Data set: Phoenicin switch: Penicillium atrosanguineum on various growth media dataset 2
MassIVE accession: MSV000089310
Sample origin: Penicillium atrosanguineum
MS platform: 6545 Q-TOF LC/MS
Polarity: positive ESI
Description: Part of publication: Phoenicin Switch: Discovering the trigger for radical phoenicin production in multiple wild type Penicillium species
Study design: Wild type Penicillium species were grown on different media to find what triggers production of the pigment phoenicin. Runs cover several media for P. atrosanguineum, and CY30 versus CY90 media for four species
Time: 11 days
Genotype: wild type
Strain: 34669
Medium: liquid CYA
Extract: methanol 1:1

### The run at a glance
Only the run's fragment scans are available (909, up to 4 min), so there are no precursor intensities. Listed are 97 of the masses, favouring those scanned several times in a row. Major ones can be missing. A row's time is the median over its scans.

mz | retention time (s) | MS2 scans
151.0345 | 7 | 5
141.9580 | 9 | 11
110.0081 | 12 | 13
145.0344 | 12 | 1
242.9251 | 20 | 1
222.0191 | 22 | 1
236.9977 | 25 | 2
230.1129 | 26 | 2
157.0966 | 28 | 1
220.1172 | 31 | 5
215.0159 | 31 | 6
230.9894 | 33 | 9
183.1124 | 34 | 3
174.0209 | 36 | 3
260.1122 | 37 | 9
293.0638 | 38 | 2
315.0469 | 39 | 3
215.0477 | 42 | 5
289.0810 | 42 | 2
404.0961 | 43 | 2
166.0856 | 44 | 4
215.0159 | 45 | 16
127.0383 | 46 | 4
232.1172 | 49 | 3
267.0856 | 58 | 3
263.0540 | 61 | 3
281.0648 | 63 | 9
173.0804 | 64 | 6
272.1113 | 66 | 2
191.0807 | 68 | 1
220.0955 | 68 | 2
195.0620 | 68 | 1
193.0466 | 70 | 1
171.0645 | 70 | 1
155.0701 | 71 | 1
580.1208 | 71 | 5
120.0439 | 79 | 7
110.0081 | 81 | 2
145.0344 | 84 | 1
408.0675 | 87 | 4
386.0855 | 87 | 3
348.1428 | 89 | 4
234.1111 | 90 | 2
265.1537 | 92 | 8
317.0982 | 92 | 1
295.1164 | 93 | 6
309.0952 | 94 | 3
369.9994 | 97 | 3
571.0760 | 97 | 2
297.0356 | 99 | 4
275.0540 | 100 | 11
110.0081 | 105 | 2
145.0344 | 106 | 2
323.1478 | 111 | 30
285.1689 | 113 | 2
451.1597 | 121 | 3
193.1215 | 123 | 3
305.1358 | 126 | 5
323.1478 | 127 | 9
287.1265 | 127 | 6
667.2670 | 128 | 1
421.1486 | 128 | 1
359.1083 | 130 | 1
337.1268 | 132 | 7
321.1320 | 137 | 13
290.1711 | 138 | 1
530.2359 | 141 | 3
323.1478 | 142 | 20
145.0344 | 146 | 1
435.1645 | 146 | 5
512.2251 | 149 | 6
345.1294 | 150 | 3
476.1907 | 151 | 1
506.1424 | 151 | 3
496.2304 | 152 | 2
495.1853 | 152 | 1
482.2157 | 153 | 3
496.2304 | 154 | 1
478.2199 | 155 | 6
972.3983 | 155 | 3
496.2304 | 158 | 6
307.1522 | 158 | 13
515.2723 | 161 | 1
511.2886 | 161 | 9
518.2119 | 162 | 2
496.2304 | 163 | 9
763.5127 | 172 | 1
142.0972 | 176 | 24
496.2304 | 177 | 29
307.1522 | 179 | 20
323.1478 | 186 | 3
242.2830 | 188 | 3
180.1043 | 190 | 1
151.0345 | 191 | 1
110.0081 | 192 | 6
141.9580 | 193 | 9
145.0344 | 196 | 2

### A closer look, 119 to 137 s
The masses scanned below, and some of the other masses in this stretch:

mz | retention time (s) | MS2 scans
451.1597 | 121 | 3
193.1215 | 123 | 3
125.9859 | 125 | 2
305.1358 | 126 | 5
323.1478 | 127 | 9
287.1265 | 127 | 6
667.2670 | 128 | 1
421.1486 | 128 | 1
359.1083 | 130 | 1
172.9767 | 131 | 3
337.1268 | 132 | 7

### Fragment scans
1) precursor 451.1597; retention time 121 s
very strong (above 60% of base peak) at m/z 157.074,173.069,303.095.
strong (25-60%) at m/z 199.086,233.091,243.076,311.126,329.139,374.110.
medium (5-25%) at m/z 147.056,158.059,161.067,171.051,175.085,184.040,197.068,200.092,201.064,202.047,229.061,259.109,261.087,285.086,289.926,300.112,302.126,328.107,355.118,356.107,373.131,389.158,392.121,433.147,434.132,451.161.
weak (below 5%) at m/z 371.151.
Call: Tentative composition C23H23N4O6+. Confidence 0.63.
Annotated peaks:
- 147.056 C8H7N2O+
- 157.074 C10H9N2+
- 158.059 C10H8NO+
- 161.067 C4H9N4O3+
- 171.051 C5H7N4O3+
- 173.069 C10H9N2O+
- 175.085 C10H11N2O+
- 184.040 C11H6NO2+
- 199.086 C12H11N2O+
- 229.061 C12H9N2O3+
- 233.091 C12H13N2O3+
- 243.076 C13H11N2O3+
- 285.086 C15H13N2O4+
- 300.112 C19H14N3O+
- 302.126 C19H16N3O+
- 303.095 C15H15N2O5+
- 328.107 C20H14N3O2+
- 373.131 C21H17N4O3+
- 374.110 C21H16N3O4+
- 389.158 C22H21N4O3+
- 392.121 C21H18N3O5+
- 433.147 C23H21N4O5+
- 434.132 C23H20N3O6+
- 451.161 C23H23N4O6+ precursor

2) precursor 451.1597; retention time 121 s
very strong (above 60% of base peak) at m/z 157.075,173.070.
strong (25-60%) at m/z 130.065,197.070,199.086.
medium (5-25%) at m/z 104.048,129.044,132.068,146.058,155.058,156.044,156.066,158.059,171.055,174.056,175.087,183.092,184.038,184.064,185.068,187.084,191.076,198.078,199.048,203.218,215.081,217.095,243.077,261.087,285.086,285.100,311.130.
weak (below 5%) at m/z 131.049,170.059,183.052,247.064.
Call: Ion C23H23N4O6+, likely [M+H]+ of C23H22N4O6; structure open. Confidence 0.74.
Annotated peaks:
- 104.048 C7H6N+
- 129.044 C8H5N2+
- 130.065 C9H8N+
- 131.049 C9H7O+
- 156.044 C10H6NO+
- 156.066 C7H10NO3+
- 157.075 C10H9N2+
- 158.059 C10H8NO+
- 170.059 C11H8NO+
- 171.055 C10H7N2O+
- 173.070 C10H9N2O+
- 174.056 C10H8NO2+
- 175.087 C10H11N2O+
- 183.052 C6H7N4O3+
- 183.092 C12H11N2+
- 184.038 C11H6NO2+
- 191.076 C5H11N4O4+
- 197.070 C12H9N2O+
- 199.048 C11H7N2O2+
- 199.086 C12H11N2O+
- 215.081 C12H11N2O2+
- 243.077 C13H11N2O3+
- 247.064 C7H11N4O6+
- 285.086 C15H13N2O4+

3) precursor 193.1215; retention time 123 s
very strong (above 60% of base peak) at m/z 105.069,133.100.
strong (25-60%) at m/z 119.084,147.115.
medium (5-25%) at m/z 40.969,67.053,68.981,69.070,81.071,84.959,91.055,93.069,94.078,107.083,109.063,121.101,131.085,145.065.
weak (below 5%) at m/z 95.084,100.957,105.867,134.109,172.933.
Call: Ion formula C12H17O2+; adduct and structure open. Confidence 0.92.
Annotated peaks:
- 67.053 C5H7+
- 69.070 C5H9+
- 81.071 C6H9+
- 91.055 C7H7+
- 93.069 C7H9+
- 105.069 C8H9+
- 109.063 C7H9O+
- 119.084 C9H11+
- 121.101 C9H13+
- 131.085 C10H11+
- 133.100 C10H13+
- 145.065 C10H9O+
- 147.115 C11H15+

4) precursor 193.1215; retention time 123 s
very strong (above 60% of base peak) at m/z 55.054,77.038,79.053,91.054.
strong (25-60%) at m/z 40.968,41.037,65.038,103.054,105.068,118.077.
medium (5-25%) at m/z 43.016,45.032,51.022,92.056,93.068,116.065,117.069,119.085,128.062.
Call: Ion formula C12H17O2+; adduct and structure open. Confidence 1.00.
Annotated peaks:
- 41.037 C3H5+
- 43.016 C2H3O+
- 45.032 C2H5O+
- 51.022 C4H3+
- 55.054 C4H7+
- 65.038 C5H5+
- 77.038 C6H5+
- 79.053 C6H7+
- 91.054 C7H7+
- 93.068 C7H9+
- 103.054 C8H7+
- 105.068 C8H9+
- 117.069 C9H9+
- 119.085 C9H11+

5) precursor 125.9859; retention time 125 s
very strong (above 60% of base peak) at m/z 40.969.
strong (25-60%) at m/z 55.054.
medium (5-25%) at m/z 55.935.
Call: Likely inorganic or metal-containing ion. This scan alone may not settle the call. Confidence 0.77.

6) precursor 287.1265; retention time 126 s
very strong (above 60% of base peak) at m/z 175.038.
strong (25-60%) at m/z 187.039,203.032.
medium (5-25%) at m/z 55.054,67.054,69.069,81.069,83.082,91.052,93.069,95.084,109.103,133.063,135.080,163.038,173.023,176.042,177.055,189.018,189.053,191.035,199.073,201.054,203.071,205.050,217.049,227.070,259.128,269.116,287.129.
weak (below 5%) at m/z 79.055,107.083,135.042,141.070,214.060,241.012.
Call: Ion formula C17H19O4+; adduct and structure open. Confidence 0.99.
Annotated peaks:
- 55.054 C4H7+
- 67.054 C5H7+
- 69.069 C5H9+
- 79.055 C6H7+
- 81.069 C6H9+
- 91.052 C7H7+
- 93.069 C7H9+
- 95.084 C7H11+
- 107.083 C8H11+
- 109.103 C8H13+
- 133.063 C9H9O+
- 135.042 C8H7O2+
- 135.080 C9H11O+
- 141.070 C11H9+
- 163.038 C9H7O3+
- 175.038 C10H7O3+
- 177.055 C10H9O3+
- 187.039 C11H7O3+
- 189.053 C11H9O3+
- 191.035 C10H7O4+
- 199.073 C13H11O2+
- 201.054 C12H9O3+
- 203.032 C11H7O4+
- 203.071 C12H11O3+
- 205.050 C11H9O4+
- 217.049 C12H9O4+
- 227.070 C14H11O3+
- 269.116 C17H17O3+
- 287.129 C17H19O4+ precursor

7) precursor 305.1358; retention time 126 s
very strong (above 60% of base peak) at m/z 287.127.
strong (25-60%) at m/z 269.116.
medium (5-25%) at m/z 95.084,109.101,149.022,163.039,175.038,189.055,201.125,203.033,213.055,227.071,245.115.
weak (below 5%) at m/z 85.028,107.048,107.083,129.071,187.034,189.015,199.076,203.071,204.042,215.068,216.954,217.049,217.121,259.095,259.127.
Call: Tentative composition C17H21O5+. Another ion of the same compound would help confirm this. Confidence 0.76.
Annotated peaks:
- 85.028 C4H5O2+
- 95.084 C7H11+
- 109.101 C8H13+
- 149.022 C8H5O3+
- 163.039 C9H7O3+
- 175.038 C10H7O3+
- 189.055 C11H9O3+
- 201.125 C14H17O+
- 203.033 C11H7O4+
- 203.071 C12H11O3+
- 217.121 C14H17O2+
- 227.071 C14H11O3+
- 245.115 C15H17O3+
- 269.116 C17H17O3+
- 287.127 C17H19O4+

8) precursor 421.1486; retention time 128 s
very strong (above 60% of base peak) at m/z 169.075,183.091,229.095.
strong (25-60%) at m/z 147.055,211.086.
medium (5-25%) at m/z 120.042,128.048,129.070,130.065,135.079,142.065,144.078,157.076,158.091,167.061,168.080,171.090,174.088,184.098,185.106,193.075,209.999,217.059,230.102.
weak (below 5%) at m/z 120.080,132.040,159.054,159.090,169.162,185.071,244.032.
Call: [M+H]+ of C22H20N4O5; best candidate, uncertain: Fumigatoside F, CC1NC2N(C1=O)c1ccccc1C2(O)CC(C(=O)O)n1cnc2ccccc2c1=O. This scan alone may not settle the call. Confidence 0.61.
Annotated peaks:
- 120.080 C8H10N+
- 128.048 C9H6N+
- 129.070 C10H9+
- 130.065 C9H8N+
- 135.079 C9H11O+
- 142.065 C10H8N+
- 147.055 C8H7N2O+
- 157.076 C10H9N2+
- 158.091 C6H12N3O2+
- 159.054 C9H7N2O+
- 167.061 C11H7N2+
- 168.080 C12H10N+
- 169.075 C11H9N2+
- 171.090 C11H11N2+
- 183.091 C12H11N2+
- 184.098 C9H14NO3+
- 185.071 C11H9N2O+
- 185.106 C12H13N2+
- 193.075 C13H9N2+
- 211.086 C13H11N2O+
- 217.059 C11H9N2O3+
- 244.032 C11H6N3O4+
Candidates for C22H20N4O5 [M+H]+, with the chance of each:
- 0.61 Fumigatoside F, CC1NC2N(C1=O)c1ccccc1C2(O)CC(C(=O)O)n1cnc2ccccc2c1=O
- 0.39 not listed

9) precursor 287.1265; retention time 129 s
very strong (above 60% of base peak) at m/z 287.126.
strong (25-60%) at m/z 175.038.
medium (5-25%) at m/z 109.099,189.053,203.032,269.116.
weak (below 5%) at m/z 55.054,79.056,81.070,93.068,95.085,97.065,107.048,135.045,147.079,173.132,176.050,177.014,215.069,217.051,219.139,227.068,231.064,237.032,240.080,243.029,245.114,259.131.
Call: Tentative composition C17H19O4+. Confidence 0.83.
Annotated peaks:
- 55.054 C4H7+
- 79.056 C6H7+
- 81.070 C6H9+
- 93.068 C7H9+
- 95.085 C7H11+
- 97.065 C6H9O+
- 107.048 C7H7O+
- 109.099 C8H13+
- 135.045 C8H7O2+
- 147.079 C10H11O+
- 173.132 C13H17+
- 175.038 C10H7O3+
- 189.053 C11H9O3+
- 203.032 C11H7O4+
- 215.069 C13H11O3+
- 217.051 C12H9O4+
- 227.068 C14H11O3+
- 231.064 C13H11O4+
- 259.131 C16H19O3+
- 269.116 C17H17O3+
- 287.126 C17H19O4+ precursor

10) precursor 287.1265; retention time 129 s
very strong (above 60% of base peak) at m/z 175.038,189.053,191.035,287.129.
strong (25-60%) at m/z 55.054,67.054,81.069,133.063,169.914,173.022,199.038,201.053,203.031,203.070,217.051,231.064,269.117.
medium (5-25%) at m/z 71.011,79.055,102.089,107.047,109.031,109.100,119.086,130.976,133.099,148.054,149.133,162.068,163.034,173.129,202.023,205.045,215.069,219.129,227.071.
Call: Ion formula C17H19O4+; adduct and structure open. Confidence 0.99.
Annotated peaks:
- 55.054 C4H7+
- 67.054 C5H7+
- 71.011 C3H3O2+
- 79.055 C6H7+
- 81.069 C6H9+
- 107.047 C7H7O+
- 109.100 C8H13+
- 119.086 C9H11+
- 133.063 C9H9O+
- 133.099 C10H13+
- 175.038 C10H7O3+
- 189.053 C11H9O3+
- 191.035 C10H7O4+
- 199.038 C12H7O3+
- 201.053 C12H9O3+
- 203.031 C11H7O4+
- 203.070 C12H11O3+
- 215.069 C13H11O3+
- 217.051 C12H9O4+
- 227.071 C14H11O3+
- 231.064 C13H11O4+
- 269.117 C17H17O3+
- 287.129 C17H19O4+ precursor

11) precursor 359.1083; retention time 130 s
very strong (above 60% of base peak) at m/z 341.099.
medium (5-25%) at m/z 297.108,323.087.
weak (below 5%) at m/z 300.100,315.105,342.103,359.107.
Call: Tentative composition C17H20NaO7+. Confidence 0.54.
Annotated peaks:
- 297.108 C16H18NaO4+
- 341.099 C17H18NaO6+
- 359.107 C17H20NaO7+ precursor

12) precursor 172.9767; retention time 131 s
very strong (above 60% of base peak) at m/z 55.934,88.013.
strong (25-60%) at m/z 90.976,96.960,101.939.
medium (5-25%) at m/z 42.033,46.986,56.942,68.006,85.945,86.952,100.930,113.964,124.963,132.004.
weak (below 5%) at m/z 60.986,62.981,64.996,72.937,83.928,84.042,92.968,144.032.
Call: Likely inorganic or metal-containing ion. Confidence 0.80.

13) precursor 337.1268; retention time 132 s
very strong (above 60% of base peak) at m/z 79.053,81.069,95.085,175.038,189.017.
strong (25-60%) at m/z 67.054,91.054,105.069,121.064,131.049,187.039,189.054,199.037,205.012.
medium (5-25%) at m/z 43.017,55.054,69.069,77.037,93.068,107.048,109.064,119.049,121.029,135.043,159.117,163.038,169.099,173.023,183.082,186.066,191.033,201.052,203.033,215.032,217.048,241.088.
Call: Likely metal adduct ion. Confidence 0.54.

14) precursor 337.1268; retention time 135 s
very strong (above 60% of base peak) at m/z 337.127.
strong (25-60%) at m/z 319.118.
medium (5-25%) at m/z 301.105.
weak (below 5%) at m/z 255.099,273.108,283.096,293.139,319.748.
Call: Ion C17H21O7+, likely [M+H]+ of C17H20O7; structure open. Confidence 0.96.
Annotated peaks:
- 255.099 C16H15O3+
- 283.096 C17H15O4+
- 293.139 C16H21O5+
- 301.105 C17H17O5+
- 319.118 C17H19O6+
- 337.127 C17H21O7+ precursor

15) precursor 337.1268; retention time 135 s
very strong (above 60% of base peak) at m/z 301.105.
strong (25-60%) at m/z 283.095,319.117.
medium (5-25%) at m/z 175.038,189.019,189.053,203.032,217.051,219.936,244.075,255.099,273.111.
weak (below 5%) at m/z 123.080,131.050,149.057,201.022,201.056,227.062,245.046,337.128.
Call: Ion C17H21O7+, likely [M+H]+ of C17H20O7; structure open. Confidence 0.84.
Annotated peaks:
- 123.080 C8H11O+
- 175.038 C10H7O3+
- 189.053 C11H9O3+
- 203.032 C11H7O4+
- 217.051 C12H9O4+
- 255.099 C16H15O3+
- 273.111 C16H17O4+
- 283.095 C17H15O4+
- 301.105 C17H17O5+
- 319.117 C17H19O6+
- 337.128 C17H21O7+ precursor

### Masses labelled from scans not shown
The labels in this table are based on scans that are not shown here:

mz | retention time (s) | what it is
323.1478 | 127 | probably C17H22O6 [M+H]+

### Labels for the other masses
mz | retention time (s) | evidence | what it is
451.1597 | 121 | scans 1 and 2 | probably C23H22N4O6 [M+H]+
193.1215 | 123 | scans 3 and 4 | C12H17O2+
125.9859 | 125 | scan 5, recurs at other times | probably an inorganic or metal-containing ion (perhaps background, or a peak's tail)
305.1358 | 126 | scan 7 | tentatively C17H21O5+
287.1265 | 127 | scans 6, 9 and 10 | C17H19O4+
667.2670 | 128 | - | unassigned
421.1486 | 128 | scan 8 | tentatively Fumigatoside F, C22H20N4O5 [M+H]+
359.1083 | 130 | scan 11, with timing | probably [M+Na]+ of the molecule that gives 337.1268 (C17H20O7)
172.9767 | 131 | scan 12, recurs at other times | probably an inorganic or metal-containing ion (perhaps background, or a peak's tail)
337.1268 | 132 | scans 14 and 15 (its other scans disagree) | probably C17H20O7 [M+H]+

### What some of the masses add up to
- At 132 s, 2 masses probably come from one molecule, C17H20O7: 337.1268 [M+H]+ and 359.1083 [M+Na]+.